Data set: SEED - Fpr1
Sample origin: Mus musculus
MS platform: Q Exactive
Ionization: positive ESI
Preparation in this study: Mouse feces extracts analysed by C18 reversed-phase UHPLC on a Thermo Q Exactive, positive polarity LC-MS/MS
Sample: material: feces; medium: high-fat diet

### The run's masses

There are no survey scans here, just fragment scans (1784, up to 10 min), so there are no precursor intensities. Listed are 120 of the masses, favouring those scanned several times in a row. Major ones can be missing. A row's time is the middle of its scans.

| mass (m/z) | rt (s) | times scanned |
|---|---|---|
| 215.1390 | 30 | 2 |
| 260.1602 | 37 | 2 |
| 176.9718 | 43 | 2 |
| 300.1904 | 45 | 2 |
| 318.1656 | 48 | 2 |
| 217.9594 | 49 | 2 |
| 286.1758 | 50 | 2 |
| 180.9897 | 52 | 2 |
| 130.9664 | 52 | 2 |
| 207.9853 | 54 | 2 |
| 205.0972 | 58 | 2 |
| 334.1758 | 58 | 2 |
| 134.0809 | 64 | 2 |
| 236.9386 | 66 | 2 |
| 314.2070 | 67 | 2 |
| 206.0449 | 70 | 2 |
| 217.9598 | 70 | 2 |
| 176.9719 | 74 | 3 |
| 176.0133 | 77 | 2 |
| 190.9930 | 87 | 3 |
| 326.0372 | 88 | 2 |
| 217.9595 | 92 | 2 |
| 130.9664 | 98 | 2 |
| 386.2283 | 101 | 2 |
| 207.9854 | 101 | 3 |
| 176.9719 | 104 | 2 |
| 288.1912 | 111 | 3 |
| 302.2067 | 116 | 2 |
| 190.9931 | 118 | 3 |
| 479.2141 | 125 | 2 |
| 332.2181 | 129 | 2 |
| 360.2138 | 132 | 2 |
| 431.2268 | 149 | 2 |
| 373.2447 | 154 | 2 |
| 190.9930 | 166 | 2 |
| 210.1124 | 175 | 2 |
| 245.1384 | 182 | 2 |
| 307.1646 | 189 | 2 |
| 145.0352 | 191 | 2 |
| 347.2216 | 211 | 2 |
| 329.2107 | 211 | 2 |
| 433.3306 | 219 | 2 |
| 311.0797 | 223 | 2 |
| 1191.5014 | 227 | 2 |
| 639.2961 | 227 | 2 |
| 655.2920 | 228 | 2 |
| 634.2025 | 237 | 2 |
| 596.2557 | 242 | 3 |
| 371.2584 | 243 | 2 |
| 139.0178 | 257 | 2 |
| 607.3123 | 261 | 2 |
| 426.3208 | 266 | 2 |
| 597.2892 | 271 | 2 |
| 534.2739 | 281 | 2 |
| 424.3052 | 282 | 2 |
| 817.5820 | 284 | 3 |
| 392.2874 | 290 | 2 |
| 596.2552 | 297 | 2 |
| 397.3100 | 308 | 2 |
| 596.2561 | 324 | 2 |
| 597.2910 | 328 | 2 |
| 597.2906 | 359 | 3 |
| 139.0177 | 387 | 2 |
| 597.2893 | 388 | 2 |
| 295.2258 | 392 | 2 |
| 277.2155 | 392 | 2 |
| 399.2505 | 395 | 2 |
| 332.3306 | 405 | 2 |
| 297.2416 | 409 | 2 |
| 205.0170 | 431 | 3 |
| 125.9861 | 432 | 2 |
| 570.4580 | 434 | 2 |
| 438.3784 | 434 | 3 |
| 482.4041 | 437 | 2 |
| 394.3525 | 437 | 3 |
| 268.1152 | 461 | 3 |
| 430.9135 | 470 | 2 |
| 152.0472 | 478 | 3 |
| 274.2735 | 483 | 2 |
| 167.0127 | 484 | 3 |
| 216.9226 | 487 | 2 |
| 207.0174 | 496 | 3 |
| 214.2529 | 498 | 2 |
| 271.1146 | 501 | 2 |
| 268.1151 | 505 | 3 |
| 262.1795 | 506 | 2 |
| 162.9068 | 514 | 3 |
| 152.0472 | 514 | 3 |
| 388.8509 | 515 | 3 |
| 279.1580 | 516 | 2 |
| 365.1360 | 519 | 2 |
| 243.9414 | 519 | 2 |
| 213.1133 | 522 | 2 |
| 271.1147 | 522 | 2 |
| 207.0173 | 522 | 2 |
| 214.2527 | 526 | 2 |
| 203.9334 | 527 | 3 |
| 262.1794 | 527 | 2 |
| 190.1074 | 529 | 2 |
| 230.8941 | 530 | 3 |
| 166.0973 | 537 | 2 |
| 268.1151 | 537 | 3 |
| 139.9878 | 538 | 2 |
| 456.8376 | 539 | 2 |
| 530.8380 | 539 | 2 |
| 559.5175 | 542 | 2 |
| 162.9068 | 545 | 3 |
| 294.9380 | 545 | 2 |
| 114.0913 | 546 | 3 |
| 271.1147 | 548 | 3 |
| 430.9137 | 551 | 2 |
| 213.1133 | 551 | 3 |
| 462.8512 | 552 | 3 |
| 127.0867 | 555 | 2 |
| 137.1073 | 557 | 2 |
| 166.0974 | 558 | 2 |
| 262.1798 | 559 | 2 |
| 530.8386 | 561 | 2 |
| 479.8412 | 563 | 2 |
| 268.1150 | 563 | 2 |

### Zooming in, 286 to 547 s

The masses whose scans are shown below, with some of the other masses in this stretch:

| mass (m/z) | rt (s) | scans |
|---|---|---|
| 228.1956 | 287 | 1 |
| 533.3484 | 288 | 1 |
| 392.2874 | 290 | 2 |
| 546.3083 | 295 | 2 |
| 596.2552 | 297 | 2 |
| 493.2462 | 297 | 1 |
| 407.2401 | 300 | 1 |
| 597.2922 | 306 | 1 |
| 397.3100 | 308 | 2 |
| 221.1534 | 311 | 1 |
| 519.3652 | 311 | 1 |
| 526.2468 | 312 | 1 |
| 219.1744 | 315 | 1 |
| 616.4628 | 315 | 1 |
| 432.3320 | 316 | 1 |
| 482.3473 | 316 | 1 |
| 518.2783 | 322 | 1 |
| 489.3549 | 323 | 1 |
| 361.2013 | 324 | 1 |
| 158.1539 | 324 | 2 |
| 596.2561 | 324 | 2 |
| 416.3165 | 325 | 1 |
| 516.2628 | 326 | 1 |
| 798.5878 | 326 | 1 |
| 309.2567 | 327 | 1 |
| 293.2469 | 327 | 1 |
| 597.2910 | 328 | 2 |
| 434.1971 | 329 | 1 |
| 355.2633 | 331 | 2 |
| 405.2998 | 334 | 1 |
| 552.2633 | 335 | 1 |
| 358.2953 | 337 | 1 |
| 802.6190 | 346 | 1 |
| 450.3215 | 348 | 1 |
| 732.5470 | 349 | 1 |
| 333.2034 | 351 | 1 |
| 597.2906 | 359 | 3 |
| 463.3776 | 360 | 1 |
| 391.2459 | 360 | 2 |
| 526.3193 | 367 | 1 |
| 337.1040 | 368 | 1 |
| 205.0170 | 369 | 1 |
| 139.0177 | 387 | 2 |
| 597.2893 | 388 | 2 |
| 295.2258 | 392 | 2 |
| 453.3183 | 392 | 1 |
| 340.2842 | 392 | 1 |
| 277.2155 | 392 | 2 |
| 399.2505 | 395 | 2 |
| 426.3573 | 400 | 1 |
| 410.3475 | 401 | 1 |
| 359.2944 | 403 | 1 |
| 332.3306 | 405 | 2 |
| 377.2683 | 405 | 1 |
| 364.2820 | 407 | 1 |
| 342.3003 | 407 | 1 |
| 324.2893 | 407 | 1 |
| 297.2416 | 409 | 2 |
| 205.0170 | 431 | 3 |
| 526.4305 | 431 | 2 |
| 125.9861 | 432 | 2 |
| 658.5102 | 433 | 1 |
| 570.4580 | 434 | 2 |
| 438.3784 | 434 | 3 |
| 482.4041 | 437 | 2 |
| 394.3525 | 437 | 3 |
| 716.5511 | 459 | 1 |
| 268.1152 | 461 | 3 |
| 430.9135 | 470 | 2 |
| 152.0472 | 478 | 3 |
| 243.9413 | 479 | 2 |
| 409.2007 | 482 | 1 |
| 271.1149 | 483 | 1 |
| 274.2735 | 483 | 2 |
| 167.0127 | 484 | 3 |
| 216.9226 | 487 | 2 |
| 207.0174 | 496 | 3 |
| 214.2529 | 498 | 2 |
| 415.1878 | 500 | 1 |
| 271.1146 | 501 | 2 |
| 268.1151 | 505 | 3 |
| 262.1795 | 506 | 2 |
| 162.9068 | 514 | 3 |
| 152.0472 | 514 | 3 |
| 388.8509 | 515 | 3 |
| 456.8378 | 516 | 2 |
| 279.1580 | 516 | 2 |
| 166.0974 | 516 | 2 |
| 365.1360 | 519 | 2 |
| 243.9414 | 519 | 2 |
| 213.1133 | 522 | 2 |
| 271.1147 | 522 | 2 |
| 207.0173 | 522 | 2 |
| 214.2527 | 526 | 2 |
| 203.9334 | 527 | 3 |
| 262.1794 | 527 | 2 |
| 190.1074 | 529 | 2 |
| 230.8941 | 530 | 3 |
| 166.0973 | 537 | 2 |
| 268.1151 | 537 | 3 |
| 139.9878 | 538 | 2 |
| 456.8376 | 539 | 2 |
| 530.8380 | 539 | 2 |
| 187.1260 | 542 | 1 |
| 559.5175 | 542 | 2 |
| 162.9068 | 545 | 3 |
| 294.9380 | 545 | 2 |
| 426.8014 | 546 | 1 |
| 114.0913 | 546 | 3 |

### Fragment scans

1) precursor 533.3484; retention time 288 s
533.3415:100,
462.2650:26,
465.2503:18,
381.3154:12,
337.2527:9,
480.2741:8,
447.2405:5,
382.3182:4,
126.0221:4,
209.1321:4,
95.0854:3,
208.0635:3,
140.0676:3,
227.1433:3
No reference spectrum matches. No confident formula. By mass alone: 95.0854 C7H11+.

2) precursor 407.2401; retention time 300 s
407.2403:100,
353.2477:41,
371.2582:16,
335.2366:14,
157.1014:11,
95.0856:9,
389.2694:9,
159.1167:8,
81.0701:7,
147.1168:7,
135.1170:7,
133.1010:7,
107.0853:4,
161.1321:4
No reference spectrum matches. No confident formula. By mass alone: 159.1167 C12H15+, 157.1014 C12H13+, 147.1168 C11H15+, 95.0856 C7H11+, 81.0701 C6H9+.

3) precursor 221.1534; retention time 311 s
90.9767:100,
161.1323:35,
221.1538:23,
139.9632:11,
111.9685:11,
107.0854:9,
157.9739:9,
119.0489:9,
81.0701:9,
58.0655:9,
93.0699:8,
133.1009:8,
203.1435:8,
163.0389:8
Fragment formulas: 161.1323 C12H17+, 133.1009 C10H13+, 119.0489 C8H7O+, 107.0854 C8H11+, 93.0699 C7H9+, 81.0701 C6H9+. Tentative composition C14H21O2+. Some main peaks are unassigned, so the spectrum may be mixed.

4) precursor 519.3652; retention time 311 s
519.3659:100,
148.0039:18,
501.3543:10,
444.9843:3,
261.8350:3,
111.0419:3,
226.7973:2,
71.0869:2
Peaks explained: 501.3543 C29H50NaO5+, 111.0419 C4H8NaO2+. Tentative composition C29H52NaO6+.

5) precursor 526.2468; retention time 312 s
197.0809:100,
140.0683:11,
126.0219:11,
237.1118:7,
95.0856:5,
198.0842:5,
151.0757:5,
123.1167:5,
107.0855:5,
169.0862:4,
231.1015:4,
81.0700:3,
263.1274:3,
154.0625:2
Tentative composition C26H40NO8S+. A better scan would help confirm this.
Chance of each structure for C26H39NO8S [M+H]+: COc1c(O)c(C)c(CC=C(C)CCC=C(C)CCC=C(C)C(=O)NCCS(=O)(=O)O)c(O)c1OC (in silico) (10%) | other (90%)

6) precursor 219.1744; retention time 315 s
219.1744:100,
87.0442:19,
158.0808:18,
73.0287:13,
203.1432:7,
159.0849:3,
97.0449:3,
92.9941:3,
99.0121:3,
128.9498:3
Tentative composition C15H23O+. A better scan would help confirm this.

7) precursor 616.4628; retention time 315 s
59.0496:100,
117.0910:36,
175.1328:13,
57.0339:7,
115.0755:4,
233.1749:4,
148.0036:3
Assigned product ions: 175.1328 C9H19O3+, 117.0910 C6H13O2+, 59.0496 C3H7O+, 57.0339 C3H5O+. [M+NH4]+ of C30H62O11, probably PPG (10), CC(O)COC(C)COC(C)COC(C)COC(C)COC(C)COC(C)COC(C)COC(C)COC(C)CO. Class: Organooxygen compounds.
Chance of each structure for C30H62O11 [M+NH4]+: PPG (10), CC(O)COC(C)COC(C)COC(C)COC(C)COC(C)COC(C)COC(C)COC(C)COC(C)CO (81%) | CC(O)COC(C)COC(C)COC(C)COC(C)COCC(C)OCC(C)OCC(C)OCC(C)OCC(C)O (6%) | other (13%)

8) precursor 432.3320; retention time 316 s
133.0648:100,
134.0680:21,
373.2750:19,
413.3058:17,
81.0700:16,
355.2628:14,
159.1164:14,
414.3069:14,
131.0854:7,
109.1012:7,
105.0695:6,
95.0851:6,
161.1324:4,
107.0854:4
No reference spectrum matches. Tentative formulas, best first: C23H46NO6+ 0.25. By mass alone: 159.1164 C12H15+, 131.0854 C10H11+, 109.1012 C8H13+, 105.0695 C8H9+, 81.0700 C6H9+.

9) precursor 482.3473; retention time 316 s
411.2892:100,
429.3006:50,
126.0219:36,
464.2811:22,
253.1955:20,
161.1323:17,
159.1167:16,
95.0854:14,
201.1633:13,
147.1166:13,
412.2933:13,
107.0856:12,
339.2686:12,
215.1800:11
Peaks explained: 429.3006 C27H41O4+, 411.2892 C27H39O3+, 253.1955 C19H25+. Tentative composition C27H48NO6+. Class: Steroids and steroid derivatives.

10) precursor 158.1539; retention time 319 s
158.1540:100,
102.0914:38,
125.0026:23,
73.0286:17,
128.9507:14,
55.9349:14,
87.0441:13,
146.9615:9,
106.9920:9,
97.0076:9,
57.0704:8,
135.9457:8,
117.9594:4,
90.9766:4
Assigned product ions: 102.0914 C5H12NO+, 57.0704 C4H9+. Likely formula C9H19NO ([M+H]+, ion C9H20NO+).

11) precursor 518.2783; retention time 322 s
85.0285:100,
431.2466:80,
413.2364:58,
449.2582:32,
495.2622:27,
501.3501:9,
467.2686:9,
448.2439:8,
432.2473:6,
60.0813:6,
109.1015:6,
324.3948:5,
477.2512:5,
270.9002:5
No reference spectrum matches. Tentative formulas, best first: C25H44NO8S+ 0.45. By mass alone: 109.1015 C8H13+, 85.0285 C4H5O2+, 60.0813 C3H10N+. Commonly read as 85.0285 (the acylcarnitine marker), though other structures fit.

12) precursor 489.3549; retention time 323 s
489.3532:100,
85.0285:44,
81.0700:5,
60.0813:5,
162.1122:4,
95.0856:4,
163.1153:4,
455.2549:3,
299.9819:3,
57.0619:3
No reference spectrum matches. Tentative formulas, best first: C25H49N2O7+ 0.10. By mass alone: 162.1122 C7H16NO3+, 95.0856 C7H11+, 85.0285 C4H5O2+, 81.0700 C6H9+, 60.0813 C3H10N+. Commonly read as 85.0285 (the acylcarnitine marker), though other structures fit.

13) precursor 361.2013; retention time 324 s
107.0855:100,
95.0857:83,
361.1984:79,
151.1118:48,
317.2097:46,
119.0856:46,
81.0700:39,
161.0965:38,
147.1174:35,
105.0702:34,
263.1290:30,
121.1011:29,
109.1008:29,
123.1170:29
Assigned product ions: 151.1118 C10H15O+, 119.0856 C9H11+, 107.0855 C8H11+, 95.0857 C7H11+. Tentative composition C21H29O5+.

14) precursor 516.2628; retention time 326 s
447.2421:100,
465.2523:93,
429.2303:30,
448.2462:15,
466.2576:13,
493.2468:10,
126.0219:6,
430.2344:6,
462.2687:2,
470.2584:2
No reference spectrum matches. Tentative formulas, best first: C25H42NO8S+ 0.44.

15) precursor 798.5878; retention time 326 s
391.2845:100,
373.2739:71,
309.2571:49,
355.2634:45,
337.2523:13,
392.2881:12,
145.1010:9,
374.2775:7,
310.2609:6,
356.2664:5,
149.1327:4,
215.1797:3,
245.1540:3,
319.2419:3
[2M+NH4]+ of C24H38O4; probably 12-Ketolithocholic acid, CC(CCC(=O)O)C1CCC2C3CCC4CC(O)CCC4(C)C3CC(=O)C12C or a near isomer. Class: Steroids and steroid derivatives. This ion alone may not settle the call.

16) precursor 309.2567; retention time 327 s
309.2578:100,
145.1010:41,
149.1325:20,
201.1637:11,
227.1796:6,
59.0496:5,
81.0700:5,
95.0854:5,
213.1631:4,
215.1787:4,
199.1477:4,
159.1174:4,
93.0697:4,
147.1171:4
Fragments: 149.1325 C11H17+, 145.1010 C11H13+. Tentative composition C23H33+.

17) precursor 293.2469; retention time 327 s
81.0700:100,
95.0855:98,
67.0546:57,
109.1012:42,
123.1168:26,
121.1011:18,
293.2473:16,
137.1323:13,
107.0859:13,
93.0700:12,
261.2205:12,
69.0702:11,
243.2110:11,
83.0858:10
Fragments: 109.1012 C8H13+, 95.0855 C7H11+, 81.0700 C6H9+, 67.0546 C5H7+. Tentatively the lipid FA 18:3 methyl ester (C19H32O2, [M+H]+).

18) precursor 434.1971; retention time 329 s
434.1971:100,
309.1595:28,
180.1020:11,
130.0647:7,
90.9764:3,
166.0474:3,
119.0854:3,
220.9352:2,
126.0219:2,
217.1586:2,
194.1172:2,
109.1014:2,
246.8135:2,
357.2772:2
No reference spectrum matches. No confident formula. By mass alone: 130.0647 C9H8N+, 119.0854 C9H11+, 109.1014 C8H13+. Commonly read as 130.0647 (indole methylene), though other structures fit.

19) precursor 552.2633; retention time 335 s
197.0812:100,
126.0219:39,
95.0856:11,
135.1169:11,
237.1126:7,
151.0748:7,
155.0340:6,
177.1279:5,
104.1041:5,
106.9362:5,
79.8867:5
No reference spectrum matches. Tentative formulas, best first: C28H42NO8S+ 0.09. By mass alone: 155.0340 C7H7O4+, 135.1169 C10H15+, 95.0856 C7H11+.

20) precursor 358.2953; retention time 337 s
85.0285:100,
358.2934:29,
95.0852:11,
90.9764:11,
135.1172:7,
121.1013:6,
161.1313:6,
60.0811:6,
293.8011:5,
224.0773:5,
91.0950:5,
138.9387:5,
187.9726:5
The ion is C20H40NO4+. Class: Fatty Acyls. A better scan would help confirm this.

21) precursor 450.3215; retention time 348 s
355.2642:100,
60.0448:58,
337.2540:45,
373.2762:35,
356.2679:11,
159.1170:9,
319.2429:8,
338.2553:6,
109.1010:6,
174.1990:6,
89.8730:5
Peaks explained: 355.2642 C24H35O2+, 319.2429 C24H31+, 159.1170 C12H15+. Tentative composition C26H44NO5+. Class: Steroids and steroid derivatives.

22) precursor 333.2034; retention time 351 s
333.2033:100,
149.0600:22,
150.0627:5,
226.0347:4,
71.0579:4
Likely formula C18H30O4 ([M+Na]+, ion C18H30NaO4+). A better scan would help confirm this.

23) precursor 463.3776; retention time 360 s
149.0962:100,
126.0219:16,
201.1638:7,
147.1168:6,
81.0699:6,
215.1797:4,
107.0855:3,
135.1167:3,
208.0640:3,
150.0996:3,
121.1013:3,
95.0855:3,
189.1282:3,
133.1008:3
Fragments: 201.1638 C15H21+, 149.0962 C10H13O+, 147.1168 C11H15+, 81.0699 C6H9+. Tentative composition C29H51O4+.

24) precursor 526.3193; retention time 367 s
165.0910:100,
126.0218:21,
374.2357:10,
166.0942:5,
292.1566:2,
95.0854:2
Fragments: 374.2357 C19H36NO4S+, 165.0910 C10H13O2+, 126.0218 C2H8NO3S+. Likely formula C28H47NO6S ([M+H]+, ion C28H48NO6S+). Class: Prenol lipids.
Chance of each structure for C28H47NO6S [M+H]+: Cc1c(C)c2c(c(C)c1O)CCC(C)(CCCC(C)CCCC(C)CCC(=O)NCCS(=O)(=O)O)O2 (in silico) (17%) | other (83%)

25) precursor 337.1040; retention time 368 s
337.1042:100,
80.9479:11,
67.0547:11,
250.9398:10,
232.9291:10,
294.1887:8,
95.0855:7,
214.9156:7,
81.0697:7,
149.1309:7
Tentative composition C18H18NaO5+. The call may need more than this one scan.

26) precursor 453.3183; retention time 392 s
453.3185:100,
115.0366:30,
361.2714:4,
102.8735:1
Assigned ions: 361.2714 C21H38NaO3+, 115.0366 C3H8NaO3+. The ion is C24H46NaO6+.
Chance of each structure for C24H46O6 [M+Na]+: Sorbitan stearate, CCCCCCCCCCCCCCCCCC(=O)OCC(O)C1OCC(O)C1O (10%) | other (90%)

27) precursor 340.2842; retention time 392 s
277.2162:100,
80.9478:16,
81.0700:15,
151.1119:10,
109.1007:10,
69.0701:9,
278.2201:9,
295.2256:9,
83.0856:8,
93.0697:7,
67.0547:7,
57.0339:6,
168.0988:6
Fragments: 277.2162 C18H29O2+, 151.1119 C10H15O+, 109.1007 C8H13+, 81.0700 C6H9+. The ion is C20H38NO3+.
Chance of each structure for C20H34O3 [M+NH4]+: 11-(5-pentylfuran-2-yl)undecanoic acid, CCCCCc1ccc(CCCCCCCCCCC(=O)O)o1 (38%) | CCCc1oc(CCCCCCCCCCC(=O)O)c(C)c1C (5%) | ethyl 9-(5-pentylfuran-2-yl)nonanoate, CCCCCc1ccc(CCCCCCCCC(=O)OCC)o1 (4%) | other (53%)

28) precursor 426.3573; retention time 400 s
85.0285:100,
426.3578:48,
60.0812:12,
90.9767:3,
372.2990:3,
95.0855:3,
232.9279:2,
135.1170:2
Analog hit: CAR 16:0 | [M+H]+ | delta +26.0157 | +C2H2. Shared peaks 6, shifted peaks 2. Likely C25H47NO4, observed as [M+H]+. Likely change: C2H2 more (two carbons and a double bond). Treat the relationship as a lead only.

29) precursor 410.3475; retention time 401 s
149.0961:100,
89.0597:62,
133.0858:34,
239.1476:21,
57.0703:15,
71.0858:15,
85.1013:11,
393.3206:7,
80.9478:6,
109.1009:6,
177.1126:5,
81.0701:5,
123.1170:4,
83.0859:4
Fragment formulas: 393.3206 C21H45O6+, 149.0961 C10H13O+, 109.1009 C8H13+, 85.1013 C6H13+, 71.0858 C5H11+, 57.0703 C4H9+. Likely formula C21H44O6 ([M+NH4]+, ion C21H48NO6+). Class: Organooxygen compounds.
Chance of each structure for C21H44O6 [M+NH4]+: 2-[2-[2-[2-(2-undecoxyethoxy)ethoxy]ethoxy]ethoxy]ethanol, CCCCCCCCCCCOCCOCCOCCOCCOCCO (48%) | CCCCCCC(C)CCCOCCOCCOCCOCCOCCO (3%) | other (49%)

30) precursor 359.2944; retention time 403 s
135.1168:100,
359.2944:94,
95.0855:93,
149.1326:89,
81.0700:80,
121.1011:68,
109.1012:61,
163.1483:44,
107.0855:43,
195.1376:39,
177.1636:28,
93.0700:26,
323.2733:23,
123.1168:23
Fragments: 149.1326 C11H17+, 135.1168 C10H15+, 95.0855 C7H11+, 81.0700 C6H9+. The ion is C24H39O2+. Class: Steroids and steroid derivatives.

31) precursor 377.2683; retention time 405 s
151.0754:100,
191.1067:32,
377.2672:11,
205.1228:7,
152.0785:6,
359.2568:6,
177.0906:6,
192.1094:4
Fragment formulas: 359.2568 C23H35O3+, 205.1228 C13H17O2+, 191.1067 C12H15O2+, 151.0754 C9H11O2+. The ion is C23H37O4+.

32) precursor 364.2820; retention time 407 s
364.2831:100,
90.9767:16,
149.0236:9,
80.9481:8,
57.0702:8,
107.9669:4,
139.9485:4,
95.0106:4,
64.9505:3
The ion is C20H39NNaO3+. This ion alone may not settle the call.

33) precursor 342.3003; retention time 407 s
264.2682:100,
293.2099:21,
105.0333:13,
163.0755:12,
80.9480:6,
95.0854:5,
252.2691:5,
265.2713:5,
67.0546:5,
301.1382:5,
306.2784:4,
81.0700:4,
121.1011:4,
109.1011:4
Probably Cer 20:1;O2, C20H39NO3, as [M+H]+.

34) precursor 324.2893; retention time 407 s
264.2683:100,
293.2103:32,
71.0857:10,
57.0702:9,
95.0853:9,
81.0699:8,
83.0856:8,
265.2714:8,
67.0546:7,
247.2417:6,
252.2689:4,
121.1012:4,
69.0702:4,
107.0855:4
Peaks explained: 264.2683 C18H34N+, 71.0857 C5H11+, 57.0702 C4H9+. Probably Cer 20:1;O2, C20H39NO3, as [M+H-H2O]+.

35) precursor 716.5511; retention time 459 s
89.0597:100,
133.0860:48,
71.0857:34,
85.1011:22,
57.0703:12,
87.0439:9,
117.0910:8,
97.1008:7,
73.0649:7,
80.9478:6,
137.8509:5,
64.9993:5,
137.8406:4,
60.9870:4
Peaks explained: 133.0860 C6H13O3+, 89.0597 C4H9O2+, 87.0439 C4H7O2+, 85.1011 C6H13+, 71.0857 C5H11+, 57.0703 C4H9+. [M+NH4]+ of C36H74O12; a weak lead is CCCCCCCCCCCCCCOCCOCCOCCOCCOCCOCCOCCOCCOCCOCCOCCO or something close to it. Class: Organooxygen compounds.

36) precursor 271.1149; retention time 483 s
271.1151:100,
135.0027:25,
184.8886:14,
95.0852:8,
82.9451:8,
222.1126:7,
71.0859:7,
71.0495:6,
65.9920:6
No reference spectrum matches. No confident formula. By mass alone: 95.0852 C7H11+, 71.0859 C5H11+, 71.0495 C4H7O+.

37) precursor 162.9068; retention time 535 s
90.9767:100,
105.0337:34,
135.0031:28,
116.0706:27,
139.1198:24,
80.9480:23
Likely inorganic or metal-containing ion. A better scan would help confirm this.

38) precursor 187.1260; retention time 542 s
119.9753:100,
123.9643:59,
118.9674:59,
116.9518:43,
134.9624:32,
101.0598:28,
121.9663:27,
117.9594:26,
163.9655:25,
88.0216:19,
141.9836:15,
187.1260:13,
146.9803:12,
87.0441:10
Tentative composition C9H19N2S+. Some main peaks are unassigned, so the spectrum may be mixed.

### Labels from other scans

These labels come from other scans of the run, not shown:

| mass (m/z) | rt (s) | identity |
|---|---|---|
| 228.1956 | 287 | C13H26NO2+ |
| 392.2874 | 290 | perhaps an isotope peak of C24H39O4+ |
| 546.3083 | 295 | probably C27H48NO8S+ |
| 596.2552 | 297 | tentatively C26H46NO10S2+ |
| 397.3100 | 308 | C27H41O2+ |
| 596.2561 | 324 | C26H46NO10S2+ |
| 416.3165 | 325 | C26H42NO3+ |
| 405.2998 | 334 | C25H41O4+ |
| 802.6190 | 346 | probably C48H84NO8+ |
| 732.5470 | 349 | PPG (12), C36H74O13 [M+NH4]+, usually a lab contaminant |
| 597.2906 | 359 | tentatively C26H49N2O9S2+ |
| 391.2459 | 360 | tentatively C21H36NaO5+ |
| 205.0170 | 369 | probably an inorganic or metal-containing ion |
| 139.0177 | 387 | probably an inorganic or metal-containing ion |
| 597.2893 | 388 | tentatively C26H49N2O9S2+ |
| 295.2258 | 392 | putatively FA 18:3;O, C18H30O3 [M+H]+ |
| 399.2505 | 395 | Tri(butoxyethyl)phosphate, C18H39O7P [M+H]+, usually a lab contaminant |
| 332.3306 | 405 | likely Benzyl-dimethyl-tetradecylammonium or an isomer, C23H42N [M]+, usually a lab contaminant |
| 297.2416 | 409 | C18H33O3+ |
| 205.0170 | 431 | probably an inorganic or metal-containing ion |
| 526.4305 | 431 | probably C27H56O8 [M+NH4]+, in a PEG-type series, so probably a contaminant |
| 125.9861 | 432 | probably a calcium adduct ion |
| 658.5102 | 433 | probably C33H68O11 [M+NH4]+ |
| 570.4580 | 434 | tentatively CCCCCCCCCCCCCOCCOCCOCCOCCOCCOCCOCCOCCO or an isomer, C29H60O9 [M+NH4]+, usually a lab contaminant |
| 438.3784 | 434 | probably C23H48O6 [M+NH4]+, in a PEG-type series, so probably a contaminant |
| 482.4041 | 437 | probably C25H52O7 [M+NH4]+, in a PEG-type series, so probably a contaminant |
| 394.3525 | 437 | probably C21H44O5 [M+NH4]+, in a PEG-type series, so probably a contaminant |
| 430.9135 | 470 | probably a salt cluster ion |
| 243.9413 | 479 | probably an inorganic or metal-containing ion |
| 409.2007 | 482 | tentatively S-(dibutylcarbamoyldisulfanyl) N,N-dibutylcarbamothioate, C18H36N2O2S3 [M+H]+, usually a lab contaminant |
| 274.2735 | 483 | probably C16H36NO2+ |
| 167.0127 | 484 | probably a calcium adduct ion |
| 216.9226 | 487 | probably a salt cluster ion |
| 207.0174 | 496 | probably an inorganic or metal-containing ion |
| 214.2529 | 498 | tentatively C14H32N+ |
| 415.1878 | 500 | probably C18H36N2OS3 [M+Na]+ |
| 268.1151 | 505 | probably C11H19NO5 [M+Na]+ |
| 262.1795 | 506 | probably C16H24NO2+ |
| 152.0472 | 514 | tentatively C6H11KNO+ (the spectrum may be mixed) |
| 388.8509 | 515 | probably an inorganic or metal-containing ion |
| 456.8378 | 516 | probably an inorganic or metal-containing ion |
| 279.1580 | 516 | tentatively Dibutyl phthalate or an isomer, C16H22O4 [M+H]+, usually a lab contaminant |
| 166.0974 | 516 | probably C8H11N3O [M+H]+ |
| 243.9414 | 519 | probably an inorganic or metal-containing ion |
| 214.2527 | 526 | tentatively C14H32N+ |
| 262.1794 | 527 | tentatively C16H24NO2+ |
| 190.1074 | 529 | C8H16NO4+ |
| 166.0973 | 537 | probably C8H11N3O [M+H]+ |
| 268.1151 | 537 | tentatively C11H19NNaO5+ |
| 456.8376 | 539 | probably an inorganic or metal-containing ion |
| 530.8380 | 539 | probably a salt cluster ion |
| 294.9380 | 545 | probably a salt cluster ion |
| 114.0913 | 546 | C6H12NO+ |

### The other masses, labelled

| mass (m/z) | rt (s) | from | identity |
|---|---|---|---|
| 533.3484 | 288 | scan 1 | unknown |
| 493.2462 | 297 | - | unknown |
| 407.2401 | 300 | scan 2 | unknown |
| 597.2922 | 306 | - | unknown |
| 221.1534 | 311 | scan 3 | tentatively C14H21O2+ (the spectrum may be mixed) |
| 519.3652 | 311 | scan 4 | tentatively C29H52NaO6+ |
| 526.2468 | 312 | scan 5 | tentatively C26H40NO8S+ |
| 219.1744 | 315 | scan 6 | tentatively C15H23O+ |
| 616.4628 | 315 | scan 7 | likely PPG (10), C30H62O11 [M+NH4]+, usually a lab contaminant |
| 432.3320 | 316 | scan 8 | unknown |
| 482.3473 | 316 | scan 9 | tentatively C27H48NO6+ |
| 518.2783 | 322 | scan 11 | unknown |
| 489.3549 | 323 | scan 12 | unknown |
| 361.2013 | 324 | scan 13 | tentatively C21H29O5+ |
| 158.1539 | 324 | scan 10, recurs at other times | probably C9H19NO [M+H]+ (perhaps background, or a peak's tail) |
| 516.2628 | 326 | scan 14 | unknown |
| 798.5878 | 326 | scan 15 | likely 12-Ketolithocholic acid or an isomer, C24H38O4 [2M+NH4]+ |
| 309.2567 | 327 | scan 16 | tentatively C23H33+ |
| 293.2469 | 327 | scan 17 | tentatively FA 18:3 methyl ester, C19H32O2 [M+H]+ |
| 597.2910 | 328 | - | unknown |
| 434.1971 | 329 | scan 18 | unknown |
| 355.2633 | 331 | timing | probably [M+H-2H2O]+ of the molecule that gives 798.5878 (likely 12-Ketolithocholic acid or an isomer) |
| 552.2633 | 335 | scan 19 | unknown |
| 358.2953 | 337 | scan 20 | probably C20H40NO4+ |
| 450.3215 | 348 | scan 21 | tentatively C26H44NO5+ |
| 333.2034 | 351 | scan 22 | probably C18H30O4 [M+Na]+ |
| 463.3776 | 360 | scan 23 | tentatively C29H51O4+ |
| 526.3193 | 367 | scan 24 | probably C28H47NO6S [M+H]+ |
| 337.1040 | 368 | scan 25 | tentatively C18H18NaO5+ |
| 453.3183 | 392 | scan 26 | C24H46NaO6+ |
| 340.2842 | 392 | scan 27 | C20H38NO3+ |
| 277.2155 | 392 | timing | probably [M+H-H2O]+ of the molecule that gives 295.2258 (putatively FA 18:3;O) |
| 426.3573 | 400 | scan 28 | probably C25H47NO4 [M+H]+ |
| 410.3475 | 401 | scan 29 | probably C21H44O6 [M+NH4]+ |
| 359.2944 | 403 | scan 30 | C24H39O2+ |
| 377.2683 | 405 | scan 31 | C23H37O4+ |
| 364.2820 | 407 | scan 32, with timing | probably [M+Na]+ of the molecule that gives 342.3003 (likely Cer 20:1;O2) |
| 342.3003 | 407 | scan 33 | likely Cer 20:1;O2, C20H39NO3 [M+H]+ |
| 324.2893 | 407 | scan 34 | likely Cer 20:1;O2, C20H39NO3 [M+H-H2O]+ |
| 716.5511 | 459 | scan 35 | tentatively CCCCCCCCCCCCCCOCCOCCOCCOCCOCCOCCOCCOCCOCCOCCOCCO or an isomer, C36H74O12 [M+NH4]+, usually a lab contaminant |
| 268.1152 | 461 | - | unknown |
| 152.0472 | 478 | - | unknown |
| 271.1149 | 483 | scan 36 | unknown |
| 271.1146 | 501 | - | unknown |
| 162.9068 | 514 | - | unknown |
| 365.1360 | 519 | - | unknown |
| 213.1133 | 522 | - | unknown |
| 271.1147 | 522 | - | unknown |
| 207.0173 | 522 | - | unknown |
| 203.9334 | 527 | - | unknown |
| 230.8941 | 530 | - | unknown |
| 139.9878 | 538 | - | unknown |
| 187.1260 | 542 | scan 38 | tentatively C9H19N2S+ (the spectrum may be mixed) |
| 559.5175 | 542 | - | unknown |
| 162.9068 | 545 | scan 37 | probably an inorganic or metal-containing ion |
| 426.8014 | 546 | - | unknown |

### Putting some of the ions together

- At 326 s, 2 masses probably come from one molecule, likely 12-Ketolithocholic acid or an isomer (C24H38O4): 798.5878 [2M+NH4]+ and 355.2633 [M+H-2H2O]+.
- At 392 s, 2 masses probably come from one molecule, putatively FA 18:3;O (C18H30O3): 295.2258 [M+H]+ and 277.2155 [M+H-H2O]+.
- At 407 s, 2 masses probably come from one molecule, likely Cer 20:1;O2 (C20H39NO3): 342.3003 [M+H]+ and 364.2820 [M+Na]+.